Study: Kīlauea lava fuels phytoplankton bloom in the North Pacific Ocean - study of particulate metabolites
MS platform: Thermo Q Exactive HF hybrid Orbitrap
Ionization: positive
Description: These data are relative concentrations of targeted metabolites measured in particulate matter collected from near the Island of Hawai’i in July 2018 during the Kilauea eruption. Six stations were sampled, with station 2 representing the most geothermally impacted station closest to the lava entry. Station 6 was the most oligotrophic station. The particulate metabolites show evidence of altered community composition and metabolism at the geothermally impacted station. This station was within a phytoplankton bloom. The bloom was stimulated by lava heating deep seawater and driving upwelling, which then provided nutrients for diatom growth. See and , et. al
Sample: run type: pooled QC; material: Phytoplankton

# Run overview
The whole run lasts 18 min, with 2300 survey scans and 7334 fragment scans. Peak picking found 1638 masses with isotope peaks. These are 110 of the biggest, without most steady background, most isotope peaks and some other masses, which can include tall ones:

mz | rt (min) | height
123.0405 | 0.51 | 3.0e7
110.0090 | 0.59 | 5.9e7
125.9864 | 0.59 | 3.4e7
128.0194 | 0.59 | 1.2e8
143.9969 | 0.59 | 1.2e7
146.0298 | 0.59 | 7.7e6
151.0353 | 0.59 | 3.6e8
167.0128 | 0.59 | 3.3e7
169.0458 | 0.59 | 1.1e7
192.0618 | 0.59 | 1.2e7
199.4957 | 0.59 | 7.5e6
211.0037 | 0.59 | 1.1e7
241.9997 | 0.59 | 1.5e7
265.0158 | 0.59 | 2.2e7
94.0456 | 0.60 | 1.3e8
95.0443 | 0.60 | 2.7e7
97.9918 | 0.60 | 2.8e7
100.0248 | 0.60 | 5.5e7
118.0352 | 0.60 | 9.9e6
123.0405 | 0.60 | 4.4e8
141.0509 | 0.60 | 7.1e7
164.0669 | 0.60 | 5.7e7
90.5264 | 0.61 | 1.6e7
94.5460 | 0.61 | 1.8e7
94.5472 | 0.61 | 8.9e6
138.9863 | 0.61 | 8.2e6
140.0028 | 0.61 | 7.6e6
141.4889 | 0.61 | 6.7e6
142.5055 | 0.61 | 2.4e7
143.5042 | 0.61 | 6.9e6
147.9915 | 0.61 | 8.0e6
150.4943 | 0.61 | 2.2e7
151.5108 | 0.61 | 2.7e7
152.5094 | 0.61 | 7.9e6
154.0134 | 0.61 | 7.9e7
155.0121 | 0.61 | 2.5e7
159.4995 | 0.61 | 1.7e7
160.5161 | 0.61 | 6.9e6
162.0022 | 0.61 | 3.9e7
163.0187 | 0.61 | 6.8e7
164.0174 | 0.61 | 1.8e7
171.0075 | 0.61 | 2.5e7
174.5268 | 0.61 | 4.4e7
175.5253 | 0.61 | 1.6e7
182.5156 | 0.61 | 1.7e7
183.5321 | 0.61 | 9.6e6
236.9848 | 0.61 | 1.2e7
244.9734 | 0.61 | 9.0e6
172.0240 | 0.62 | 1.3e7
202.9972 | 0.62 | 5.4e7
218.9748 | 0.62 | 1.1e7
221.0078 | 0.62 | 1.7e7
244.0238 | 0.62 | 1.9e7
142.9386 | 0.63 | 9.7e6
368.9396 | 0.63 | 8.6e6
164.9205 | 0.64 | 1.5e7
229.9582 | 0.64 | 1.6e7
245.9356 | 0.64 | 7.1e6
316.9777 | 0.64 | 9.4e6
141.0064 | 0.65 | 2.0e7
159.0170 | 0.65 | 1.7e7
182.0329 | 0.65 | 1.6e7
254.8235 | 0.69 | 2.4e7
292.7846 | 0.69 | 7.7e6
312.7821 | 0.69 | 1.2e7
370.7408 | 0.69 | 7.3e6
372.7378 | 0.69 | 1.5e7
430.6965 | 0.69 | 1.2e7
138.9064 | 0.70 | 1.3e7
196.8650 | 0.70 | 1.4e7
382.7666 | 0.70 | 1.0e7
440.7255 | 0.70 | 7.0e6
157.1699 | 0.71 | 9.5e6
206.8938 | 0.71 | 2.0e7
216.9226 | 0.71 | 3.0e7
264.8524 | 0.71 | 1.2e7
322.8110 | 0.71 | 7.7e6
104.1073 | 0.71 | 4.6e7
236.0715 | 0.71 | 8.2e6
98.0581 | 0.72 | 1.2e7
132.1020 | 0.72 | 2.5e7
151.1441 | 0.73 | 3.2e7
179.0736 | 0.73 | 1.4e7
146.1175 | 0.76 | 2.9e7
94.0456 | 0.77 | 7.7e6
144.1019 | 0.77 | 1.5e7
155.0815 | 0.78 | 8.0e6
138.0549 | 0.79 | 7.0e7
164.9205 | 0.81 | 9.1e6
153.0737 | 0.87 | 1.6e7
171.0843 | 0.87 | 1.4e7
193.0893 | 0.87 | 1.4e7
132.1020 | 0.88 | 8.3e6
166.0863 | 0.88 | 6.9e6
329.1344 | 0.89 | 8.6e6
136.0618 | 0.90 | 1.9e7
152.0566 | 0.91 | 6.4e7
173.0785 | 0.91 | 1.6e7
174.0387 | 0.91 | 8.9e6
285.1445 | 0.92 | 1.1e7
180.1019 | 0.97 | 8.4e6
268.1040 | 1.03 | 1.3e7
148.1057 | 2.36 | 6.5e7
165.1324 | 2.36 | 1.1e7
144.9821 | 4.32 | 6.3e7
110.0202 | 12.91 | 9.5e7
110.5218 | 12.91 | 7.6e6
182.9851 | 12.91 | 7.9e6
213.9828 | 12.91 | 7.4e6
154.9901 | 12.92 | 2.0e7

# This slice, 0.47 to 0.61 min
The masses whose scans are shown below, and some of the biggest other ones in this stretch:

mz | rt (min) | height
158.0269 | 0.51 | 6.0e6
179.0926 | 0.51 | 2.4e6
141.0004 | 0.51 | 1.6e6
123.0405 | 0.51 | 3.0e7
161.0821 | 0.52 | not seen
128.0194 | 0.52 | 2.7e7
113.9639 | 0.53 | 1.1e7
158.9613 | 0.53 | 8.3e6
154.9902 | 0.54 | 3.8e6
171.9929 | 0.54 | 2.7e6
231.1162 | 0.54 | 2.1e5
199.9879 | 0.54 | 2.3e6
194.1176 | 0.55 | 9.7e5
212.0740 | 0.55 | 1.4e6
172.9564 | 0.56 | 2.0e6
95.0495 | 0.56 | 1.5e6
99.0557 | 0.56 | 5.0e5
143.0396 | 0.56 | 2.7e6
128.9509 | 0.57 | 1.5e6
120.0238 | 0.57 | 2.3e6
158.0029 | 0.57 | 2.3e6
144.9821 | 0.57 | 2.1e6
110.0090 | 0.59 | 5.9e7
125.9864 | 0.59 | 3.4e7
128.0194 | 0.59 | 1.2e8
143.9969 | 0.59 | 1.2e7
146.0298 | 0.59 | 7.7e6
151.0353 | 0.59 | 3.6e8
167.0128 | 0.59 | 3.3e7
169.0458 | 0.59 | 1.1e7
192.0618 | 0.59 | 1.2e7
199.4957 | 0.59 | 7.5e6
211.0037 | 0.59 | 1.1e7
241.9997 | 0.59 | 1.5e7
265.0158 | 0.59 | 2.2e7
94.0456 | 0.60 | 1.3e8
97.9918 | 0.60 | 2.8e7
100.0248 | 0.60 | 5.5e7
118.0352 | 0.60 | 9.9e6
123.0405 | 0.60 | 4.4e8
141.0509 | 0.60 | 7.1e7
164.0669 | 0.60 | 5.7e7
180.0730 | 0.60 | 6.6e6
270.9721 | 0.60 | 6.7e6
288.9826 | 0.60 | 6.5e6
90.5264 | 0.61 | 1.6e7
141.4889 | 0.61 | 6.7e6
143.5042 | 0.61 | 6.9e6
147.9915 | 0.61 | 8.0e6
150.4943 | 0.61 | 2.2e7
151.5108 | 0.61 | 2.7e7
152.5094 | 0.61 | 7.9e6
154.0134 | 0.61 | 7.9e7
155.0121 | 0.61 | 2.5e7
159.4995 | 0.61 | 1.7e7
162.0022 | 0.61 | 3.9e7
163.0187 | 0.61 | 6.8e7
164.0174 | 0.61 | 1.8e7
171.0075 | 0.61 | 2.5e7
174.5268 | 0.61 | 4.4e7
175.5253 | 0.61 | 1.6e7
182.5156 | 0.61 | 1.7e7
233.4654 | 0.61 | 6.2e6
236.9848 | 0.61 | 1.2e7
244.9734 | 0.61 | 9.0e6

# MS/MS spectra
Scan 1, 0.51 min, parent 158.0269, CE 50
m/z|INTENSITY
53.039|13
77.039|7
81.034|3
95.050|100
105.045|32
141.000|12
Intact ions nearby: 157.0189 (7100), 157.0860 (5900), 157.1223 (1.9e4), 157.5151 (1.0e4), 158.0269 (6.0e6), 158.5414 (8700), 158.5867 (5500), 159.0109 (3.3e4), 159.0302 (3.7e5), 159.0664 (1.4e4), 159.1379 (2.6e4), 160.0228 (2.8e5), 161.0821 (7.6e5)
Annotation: C6H7NO2S, seen as [M+H]+. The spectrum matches Benzenesulfonamide, N=S(=O)(O)c1ccccc1 (MSI level 2).
Fragment ions: 53.039 C4H5+ (C2H3NO2S lost); 77.039 C6H5+ phenyl; 81.034 C5H5O+ (CH3NOS lost); 95.050 C6H7O+ (HNOS lost); 141.000 C6H5O2S+ (NH3 lost)

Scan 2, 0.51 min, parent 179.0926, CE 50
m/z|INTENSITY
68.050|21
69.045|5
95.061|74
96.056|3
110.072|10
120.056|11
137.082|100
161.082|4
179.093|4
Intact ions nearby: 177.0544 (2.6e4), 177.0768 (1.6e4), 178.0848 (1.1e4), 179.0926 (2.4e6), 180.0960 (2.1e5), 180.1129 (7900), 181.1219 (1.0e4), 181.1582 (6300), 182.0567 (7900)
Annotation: Ion formula C8H11N4O+; adduct and structure open. Estimated probability 1.00.
Fragment ions: 68.050 C4H6N+ (C4H5N3O lost); 69.045 C3H5N2+ (C5H6N2O lost); 95.061 C5H7N2+ (C3H4N2O lost); 110.072 C5H8N3+ (C3H3NO lost); 120.056 C6H6N3+ (C2H5NO lost); 137.082 C6H9N4+ (C2H2O lost); 161.082 C8H9N4+ (H2O lost); 179.093 C8H11N4O+ precursor

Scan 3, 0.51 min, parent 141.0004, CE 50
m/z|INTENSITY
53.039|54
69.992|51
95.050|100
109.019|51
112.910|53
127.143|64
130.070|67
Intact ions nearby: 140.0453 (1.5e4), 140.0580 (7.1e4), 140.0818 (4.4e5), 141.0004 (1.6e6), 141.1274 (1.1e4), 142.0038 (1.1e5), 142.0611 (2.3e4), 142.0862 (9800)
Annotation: Ion formula C6H5O2S+; adduct and structure open. Another ion of the same compound would help confirm this. Some main peaks are unassigned, so the spectrum may be mixed.

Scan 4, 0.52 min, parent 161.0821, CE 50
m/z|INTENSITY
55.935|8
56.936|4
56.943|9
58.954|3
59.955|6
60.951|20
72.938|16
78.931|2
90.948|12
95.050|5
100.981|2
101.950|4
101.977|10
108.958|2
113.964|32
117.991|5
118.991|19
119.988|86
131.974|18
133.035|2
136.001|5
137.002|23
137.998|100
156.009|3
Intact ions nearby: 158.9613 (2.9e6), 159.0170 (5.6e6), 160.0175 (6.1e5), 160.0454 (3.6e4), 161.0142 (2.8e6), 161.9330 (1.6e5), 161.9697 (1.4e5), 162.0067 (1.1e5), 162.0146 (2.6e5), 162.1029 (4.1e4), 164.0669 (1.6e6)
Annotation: Ion formula C8H9N4+; adduct and structure open. Another ion of the same compound would help confirm this. Some main peaks are unassigned, so the spectrum may be mixed.

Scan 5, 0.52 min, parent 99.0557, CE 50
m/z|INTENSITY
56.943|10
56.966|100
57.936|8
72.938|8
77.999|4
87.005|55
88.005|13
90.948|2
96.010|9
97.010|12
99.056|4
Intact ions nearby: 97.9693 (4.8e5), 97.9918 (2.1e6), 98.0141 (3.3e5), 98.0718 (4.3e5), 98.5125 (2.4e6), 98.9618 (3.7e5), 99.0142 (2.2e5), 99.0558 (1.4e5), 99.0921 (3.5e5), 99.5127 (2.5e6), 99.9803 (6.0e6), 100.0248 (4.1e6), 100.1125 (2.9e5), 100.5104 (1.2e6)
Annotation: Ion formula probably C4H7N2O+. The call may need more than this one scan. Some main peaks are unassigned, so the spectrum may be mixed. The spectrum may be mixed.

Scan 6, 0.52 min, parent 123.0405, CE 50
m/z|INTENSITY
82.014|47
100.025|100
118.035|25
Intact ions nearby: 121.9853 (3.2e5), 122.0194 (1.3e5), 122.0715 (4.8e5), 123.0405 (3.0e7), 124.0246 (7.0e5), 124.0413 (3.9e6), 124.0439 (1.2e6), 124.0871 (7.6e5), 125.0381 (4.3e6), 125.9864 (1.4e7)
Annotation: Likely magnesium adduct ion: MgC4H7N2O+. Estimated probability 0.89.

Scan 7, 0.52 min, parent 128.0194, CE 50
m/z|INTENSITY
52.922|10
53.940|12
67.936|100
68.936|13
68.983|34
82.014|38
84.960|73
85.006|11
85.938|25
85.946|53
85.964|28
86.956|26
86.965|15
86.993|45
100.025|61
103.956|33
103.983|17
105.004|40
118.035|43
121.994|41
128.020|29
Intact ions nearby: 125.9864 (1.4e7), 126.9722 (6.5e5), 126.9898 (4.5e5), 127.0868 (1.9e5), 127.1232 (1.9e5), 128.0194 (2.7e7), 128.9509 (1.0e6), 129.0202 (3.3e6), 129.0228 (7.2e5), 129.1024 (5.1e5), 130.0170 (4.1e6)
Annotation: Likely magnesium adduct ion: MgC3H6NO3+. A better scan would help confirm this. Estimated probability 0.79.

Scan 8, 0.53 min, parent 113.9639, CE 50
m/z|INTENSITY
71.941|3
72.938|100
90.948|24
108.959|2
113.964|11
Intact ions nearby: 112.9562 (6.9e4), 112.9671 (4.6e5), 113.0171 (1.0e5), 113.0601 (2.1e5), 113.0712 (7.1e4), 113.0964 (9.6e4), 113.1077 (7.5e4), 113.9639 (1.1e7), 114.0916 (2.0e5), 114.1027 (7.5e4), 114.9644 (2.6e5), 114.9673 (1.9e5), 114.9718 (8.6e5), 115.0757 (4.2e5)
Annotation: Reads as inorganic or metal-containing ion. Estimated probability 0.80.

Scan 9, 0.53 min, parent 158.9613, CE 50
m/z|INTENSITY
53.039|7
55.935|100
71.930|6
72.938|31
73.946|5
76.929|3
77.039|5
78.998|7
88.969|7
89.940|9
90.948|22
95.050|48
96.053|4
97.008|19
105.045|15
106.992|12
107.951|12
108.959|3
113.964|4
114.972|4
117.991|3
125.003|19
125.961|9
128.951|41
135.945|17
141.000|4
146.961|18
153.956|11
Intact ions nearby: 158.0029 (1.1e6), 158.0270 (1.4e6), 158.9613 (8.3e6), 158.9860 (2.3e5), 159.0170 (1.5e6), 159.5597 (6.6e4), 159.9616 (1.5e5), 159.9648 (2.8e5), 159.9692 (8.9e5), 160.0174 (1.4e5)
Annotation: Reads as salt cluster ion. Estimated probability 0.97.

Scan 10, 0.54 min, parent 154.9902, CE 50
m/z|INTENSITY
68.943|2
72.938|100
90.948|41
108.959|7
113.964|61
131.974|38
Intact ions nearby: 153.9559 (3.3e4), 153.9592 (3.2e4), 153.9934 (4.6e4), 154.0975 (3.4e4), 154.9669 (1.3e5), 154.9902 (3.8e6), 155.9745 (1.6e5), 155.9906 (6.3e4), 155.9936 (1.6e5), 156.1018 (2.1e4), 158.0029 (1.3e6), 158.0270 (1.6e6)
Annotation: Reads as inorganic or metal-containing ion. Estimated probability 0.80.

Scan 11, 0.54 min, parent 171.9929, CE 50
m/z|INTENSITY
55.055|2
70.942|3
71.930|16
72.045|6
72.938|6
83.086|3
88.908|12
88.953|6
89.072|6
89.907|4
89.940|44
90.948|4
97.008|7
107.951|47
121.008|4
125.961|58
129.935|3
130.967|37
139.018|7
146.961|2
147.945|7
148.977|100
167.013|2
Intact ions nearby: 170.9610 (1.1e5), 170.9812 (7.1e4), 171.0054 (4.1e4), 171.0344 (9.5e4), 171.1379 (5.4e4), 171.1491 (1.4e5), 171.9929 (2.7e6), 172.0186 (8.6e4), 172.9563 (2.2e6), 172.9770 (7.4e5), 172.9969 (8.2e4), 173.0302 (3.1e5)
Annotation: Reads as inorganic or metal-containing ion. Estimated probability 0.80.

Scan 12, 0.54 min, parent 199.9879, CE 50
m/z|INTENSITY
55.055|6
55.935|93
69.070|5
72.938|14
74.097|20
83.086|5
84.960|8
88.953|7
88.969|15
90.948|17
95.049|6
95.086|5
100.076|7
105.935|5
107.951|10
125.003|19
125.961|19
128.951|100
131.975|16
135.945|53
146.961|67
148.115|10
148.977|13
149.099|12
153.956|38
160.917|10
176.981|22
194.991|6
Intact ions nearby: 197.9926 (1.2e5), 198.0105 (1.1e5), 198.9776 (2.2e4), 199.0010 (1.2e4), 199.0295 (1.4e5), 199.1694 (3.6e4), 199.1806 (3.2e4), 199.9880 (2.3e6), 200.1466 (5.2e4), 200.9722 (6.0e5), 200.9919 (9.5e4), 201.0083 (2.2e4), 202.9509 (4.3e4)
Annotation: Reads as inorganic or metal-containing ion. Estimated probability 0.80.

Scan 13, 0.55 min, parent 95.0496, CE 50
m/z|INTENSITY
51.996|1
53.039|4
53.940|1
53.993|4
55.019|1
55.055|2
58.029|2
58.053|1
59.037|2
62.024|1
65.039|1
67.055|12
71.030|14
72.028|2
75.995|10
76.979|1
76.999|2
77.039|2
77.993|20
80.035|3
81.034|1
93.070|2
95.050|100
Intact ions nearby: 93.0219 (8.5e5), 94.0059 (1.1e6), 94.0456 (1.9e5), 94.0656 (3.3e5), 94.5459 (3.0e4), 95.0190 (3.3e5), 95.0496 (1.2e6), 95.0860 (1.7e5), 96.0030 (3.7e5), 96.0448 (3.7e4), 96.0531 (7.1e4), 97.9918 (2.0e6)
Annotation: Mass differences fit CO to 67.055, C2H2O to 53.039. No confident formula. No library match.

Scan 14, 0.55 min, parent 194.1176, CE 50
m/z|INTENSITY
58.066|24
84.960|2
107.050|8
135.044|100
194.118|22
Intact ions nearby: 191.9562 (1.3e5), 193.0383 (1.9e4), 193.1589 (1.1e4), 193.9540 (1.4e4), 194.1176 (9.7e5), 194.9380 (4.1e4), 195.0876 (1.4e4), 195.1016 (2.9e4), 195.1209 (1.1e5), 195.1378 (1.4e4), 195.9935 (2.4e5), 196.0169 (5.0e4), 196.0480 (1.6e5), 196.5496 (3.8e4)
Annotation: Tentatively (4-carboxyphenyl)methyl-trimethylazanium, C[N+](C)(C)Cc1ccc(C(=O)O)cc1 (C11H16NO2, [M]+). Estimated probability 0.58.
Fragment ions: 58.066 C3H8N+ (C8H8O2 lost); 107.050 C7H7O+ (C4H9NO lost); 135.044 C8H7O2+ (C3H9N lost); 194.118 C11H16NO2+ precursor
Chance of each structure for C11H16NO2 [M]+: (4-carboxyphenyl)methyl-trimethylazanium, C[N+](C)(C)Cc1ccc(C(=O)O)cc1 58%; (3-carboxyphenyl)methyl-trimethylazanium, C[N+](C)(C)Cc1cccc(C(=O)O)c1 6%; other 36%

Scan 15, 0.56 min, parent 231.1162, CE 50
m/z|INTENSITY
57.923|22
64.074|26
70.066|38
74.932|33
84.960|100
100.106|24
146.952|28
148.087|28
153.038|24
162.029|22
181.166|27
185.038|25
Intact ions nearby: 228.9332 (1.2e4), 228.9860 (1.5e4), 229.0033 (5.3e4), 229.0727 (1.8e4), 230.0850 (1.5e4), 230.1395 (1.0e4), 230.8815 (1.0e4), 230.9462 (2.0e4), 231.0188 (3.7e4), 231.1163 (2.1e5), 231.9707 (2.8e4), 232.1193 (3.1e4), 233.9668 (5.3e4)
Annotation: No confident formula. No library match.

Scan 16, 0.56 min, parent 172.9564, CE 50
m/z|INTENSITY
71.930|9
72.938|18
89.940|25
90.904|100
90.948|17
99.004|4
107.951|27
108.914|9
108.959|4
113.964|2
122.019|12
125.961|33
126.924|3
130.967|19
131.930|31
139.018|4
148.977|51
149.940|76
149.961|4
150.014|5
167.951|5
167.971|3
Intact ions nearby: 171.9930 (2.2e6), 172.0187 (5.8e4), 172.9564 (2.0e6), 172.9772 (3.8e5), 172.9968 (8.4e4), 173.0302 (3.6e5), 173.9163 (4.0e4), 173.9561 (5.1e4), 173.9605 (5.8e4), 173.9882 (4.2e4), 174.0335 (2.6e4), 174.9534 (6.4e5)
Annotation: Reads as inorganic or metal-containing ion. Estimated probability 0.80.

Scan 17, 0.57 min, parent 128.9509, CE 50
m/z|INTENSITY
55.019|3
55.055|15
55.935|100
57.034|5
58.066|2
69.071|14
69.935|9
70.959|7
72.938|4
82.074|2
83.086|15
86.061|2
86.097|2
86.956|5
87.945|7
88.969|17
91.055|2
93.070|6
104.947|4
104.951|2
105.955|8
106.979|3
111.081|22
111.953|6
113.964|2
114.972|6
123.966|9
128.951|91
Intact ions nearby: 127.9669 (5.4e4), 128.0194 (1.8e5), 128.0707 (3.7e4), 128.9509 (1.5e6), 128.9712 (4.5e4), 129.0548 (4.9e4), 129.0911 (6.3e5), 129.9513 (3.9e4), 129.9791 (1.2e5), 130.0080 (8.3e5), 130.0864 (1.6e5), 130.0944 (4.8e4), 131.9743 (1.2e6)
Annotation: Likely iron adduct ion: FeC2H3NO2+. Estimated probability 0.97.

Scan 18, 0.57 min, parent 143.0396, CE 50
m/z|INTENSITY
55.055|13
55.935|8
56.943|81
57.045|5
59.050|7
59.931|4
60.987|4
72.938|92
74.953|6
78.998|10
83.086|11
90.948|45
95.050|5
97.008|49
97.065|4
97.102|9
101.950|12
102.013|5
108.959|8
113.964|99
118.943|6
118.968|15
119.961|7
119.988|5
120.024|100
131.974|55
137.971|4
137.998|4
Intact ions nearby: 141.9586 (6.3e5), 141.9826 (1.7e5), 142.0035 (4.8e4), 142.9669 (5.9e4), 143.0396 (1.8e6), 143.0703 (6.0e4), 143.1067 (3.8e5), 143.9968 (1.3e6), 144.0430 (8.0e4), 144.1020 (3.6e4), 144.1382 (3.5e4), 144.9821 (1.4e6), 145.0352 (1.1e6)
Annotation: No confident formula. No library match.

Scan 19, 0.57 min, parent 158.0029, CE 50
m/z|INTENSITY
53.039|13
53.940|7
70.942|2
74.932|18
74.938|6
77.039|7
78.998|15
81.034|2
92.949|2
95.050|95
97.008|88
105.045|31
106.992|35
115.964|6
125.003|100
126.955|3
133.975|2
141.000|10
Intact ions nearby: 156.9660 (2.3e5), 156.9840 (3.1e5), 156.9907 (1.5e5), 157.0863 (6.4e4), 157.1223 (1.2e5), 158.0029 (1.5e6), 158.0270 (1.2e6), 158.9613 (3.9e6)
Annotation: No confident formula. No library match.

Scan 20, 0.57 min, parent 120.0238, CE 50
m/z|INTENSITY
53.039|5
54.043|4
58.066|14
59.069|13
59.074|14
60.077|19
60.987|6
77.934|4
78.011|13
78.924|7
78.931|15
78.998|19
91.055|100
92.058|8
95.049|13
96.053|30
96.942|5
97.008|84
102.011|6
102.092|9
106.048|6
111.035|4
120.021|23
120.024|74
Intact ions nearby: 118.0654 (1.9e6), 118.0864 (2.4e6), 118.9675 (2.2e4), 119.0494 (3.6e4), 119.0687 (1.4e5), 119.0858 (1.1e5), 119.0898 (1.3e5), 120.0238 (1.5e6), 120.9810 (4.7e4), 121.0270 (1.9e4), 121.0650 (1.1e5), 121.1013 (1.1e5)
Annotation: No confident formula. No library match.

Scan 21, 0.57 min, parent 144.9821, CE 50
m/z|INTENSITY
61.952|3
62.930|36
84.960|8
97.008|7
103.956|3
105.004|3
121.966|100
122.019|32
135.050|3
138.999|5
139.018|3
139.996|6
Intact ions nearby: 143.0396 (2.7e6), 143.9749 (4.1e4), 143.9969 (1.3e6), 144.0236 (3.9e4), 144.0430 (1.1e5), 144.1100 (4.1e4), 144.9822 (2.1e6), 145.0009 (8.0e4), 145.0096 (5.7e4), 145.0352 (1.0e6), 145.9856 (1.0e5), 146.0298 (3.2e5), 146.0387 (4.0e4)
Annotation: Reads as inorganic or metal-containing ion. Estimated probability 0.80.

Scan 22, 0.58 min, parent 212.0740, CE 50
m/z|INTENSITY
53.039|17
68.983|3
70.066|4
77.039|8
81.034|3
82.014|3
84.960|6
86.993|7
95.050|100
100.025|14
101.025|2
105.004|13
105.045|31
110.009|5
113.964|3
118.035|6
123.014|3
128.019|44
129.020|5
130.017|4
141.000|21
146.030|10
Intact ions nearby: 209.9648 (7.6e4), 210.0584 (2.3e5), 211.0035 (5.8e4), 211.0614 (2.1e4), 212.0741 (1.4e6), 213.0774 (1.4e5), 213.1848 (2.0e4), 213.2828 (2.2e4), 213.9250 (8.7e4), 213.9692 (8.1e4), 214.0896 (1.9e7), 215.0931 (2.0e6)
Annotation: Ion formula probably C10H14NO2S+. Estimated probability 0.53.
Fragment ions: 53.039 C4H5+ (C6H9NO2S lost); 70.066 C4H8N+ (C6H6O2S lost); 77.039 C6H5+ (C4H9NO2S lost); 95.050 C6H7O+ (C4H7NOS lost); 141.000 C6H5O2S+ (C4H9N lost)

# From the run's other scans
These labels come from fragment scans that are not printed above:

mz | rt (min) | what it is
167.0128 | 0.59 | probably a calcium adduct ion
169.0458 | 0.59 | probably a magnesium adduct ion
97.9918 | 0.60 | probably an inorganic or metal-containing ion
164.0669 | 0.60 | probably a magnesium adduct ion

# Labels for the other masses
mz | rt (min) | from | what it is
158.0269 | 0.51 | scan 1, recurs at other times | putatively Benzenesulfonamide, C6H7NO2S [M+H]+ (perhaps background, or a peak's tail)
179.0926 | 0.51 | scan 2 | C8H11N4O+
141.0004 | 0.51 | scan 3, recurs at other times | probably C6H5O2S+ (the spectrum may be mixed) (perhaps background, or a peak's tail)
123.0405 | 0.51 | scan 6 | probably a magnesium adduct ion
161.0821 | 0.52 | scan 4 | probably C8H9N4+ (the spectrum may be mixed) (not in the survey scan, so doubtful)
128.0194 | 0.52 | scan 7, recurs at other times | probably a magnesium adduct ion (perhaps background, or a peak's tail)
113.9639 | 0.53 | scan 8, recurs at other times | probably an inorganic or metal-containing ion (perhaps background, or a peak's tail)
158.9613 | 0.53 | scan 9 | probably a salt cluster ion
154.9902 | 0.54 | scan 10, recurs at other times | probably an inorganic or metal-containing ion (perhaps background, or a peak's tail)
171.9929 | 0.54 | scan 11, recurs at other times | probably an inorganic or metal-containing ion (perhaps background, or a peak's tail)
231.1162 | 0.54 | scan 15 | not assigned
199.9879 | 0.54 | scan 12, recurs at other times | probably an inorganic or metal-containing ion (perhaps background, or a peak's tail)
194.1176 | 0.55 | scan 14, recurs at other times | tentatively (4-carboxyphenyl)methyl-trimethylazanium, C11H16NO2 [M]+, usually a lab contaminant (perhaps background, or a peak's tail)
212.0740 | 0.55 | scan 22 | tentatively C10H14NO2S+
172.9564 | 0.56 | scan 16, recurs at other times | probably an inorganic or metal-containing ion (perhaps background, or a peak's tail)
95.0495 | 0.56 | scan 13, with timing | probably an in-source fragment of the molecule that gives 212.0740 (tentatively C10H14NO2S+)
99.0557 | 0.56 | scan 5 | tentatively C4H7N2O+ (the spectrum may be mixed)
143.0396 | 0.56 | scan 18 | not assigned
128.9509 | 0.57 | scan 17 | probably an iron adduct ion
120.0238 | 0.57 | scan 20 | not assigned
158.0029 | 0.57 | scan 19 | not assigned
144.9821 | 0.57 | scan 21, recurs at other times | probably an inorganic or metal-containing ion (perhaps background, or a peak's tail)
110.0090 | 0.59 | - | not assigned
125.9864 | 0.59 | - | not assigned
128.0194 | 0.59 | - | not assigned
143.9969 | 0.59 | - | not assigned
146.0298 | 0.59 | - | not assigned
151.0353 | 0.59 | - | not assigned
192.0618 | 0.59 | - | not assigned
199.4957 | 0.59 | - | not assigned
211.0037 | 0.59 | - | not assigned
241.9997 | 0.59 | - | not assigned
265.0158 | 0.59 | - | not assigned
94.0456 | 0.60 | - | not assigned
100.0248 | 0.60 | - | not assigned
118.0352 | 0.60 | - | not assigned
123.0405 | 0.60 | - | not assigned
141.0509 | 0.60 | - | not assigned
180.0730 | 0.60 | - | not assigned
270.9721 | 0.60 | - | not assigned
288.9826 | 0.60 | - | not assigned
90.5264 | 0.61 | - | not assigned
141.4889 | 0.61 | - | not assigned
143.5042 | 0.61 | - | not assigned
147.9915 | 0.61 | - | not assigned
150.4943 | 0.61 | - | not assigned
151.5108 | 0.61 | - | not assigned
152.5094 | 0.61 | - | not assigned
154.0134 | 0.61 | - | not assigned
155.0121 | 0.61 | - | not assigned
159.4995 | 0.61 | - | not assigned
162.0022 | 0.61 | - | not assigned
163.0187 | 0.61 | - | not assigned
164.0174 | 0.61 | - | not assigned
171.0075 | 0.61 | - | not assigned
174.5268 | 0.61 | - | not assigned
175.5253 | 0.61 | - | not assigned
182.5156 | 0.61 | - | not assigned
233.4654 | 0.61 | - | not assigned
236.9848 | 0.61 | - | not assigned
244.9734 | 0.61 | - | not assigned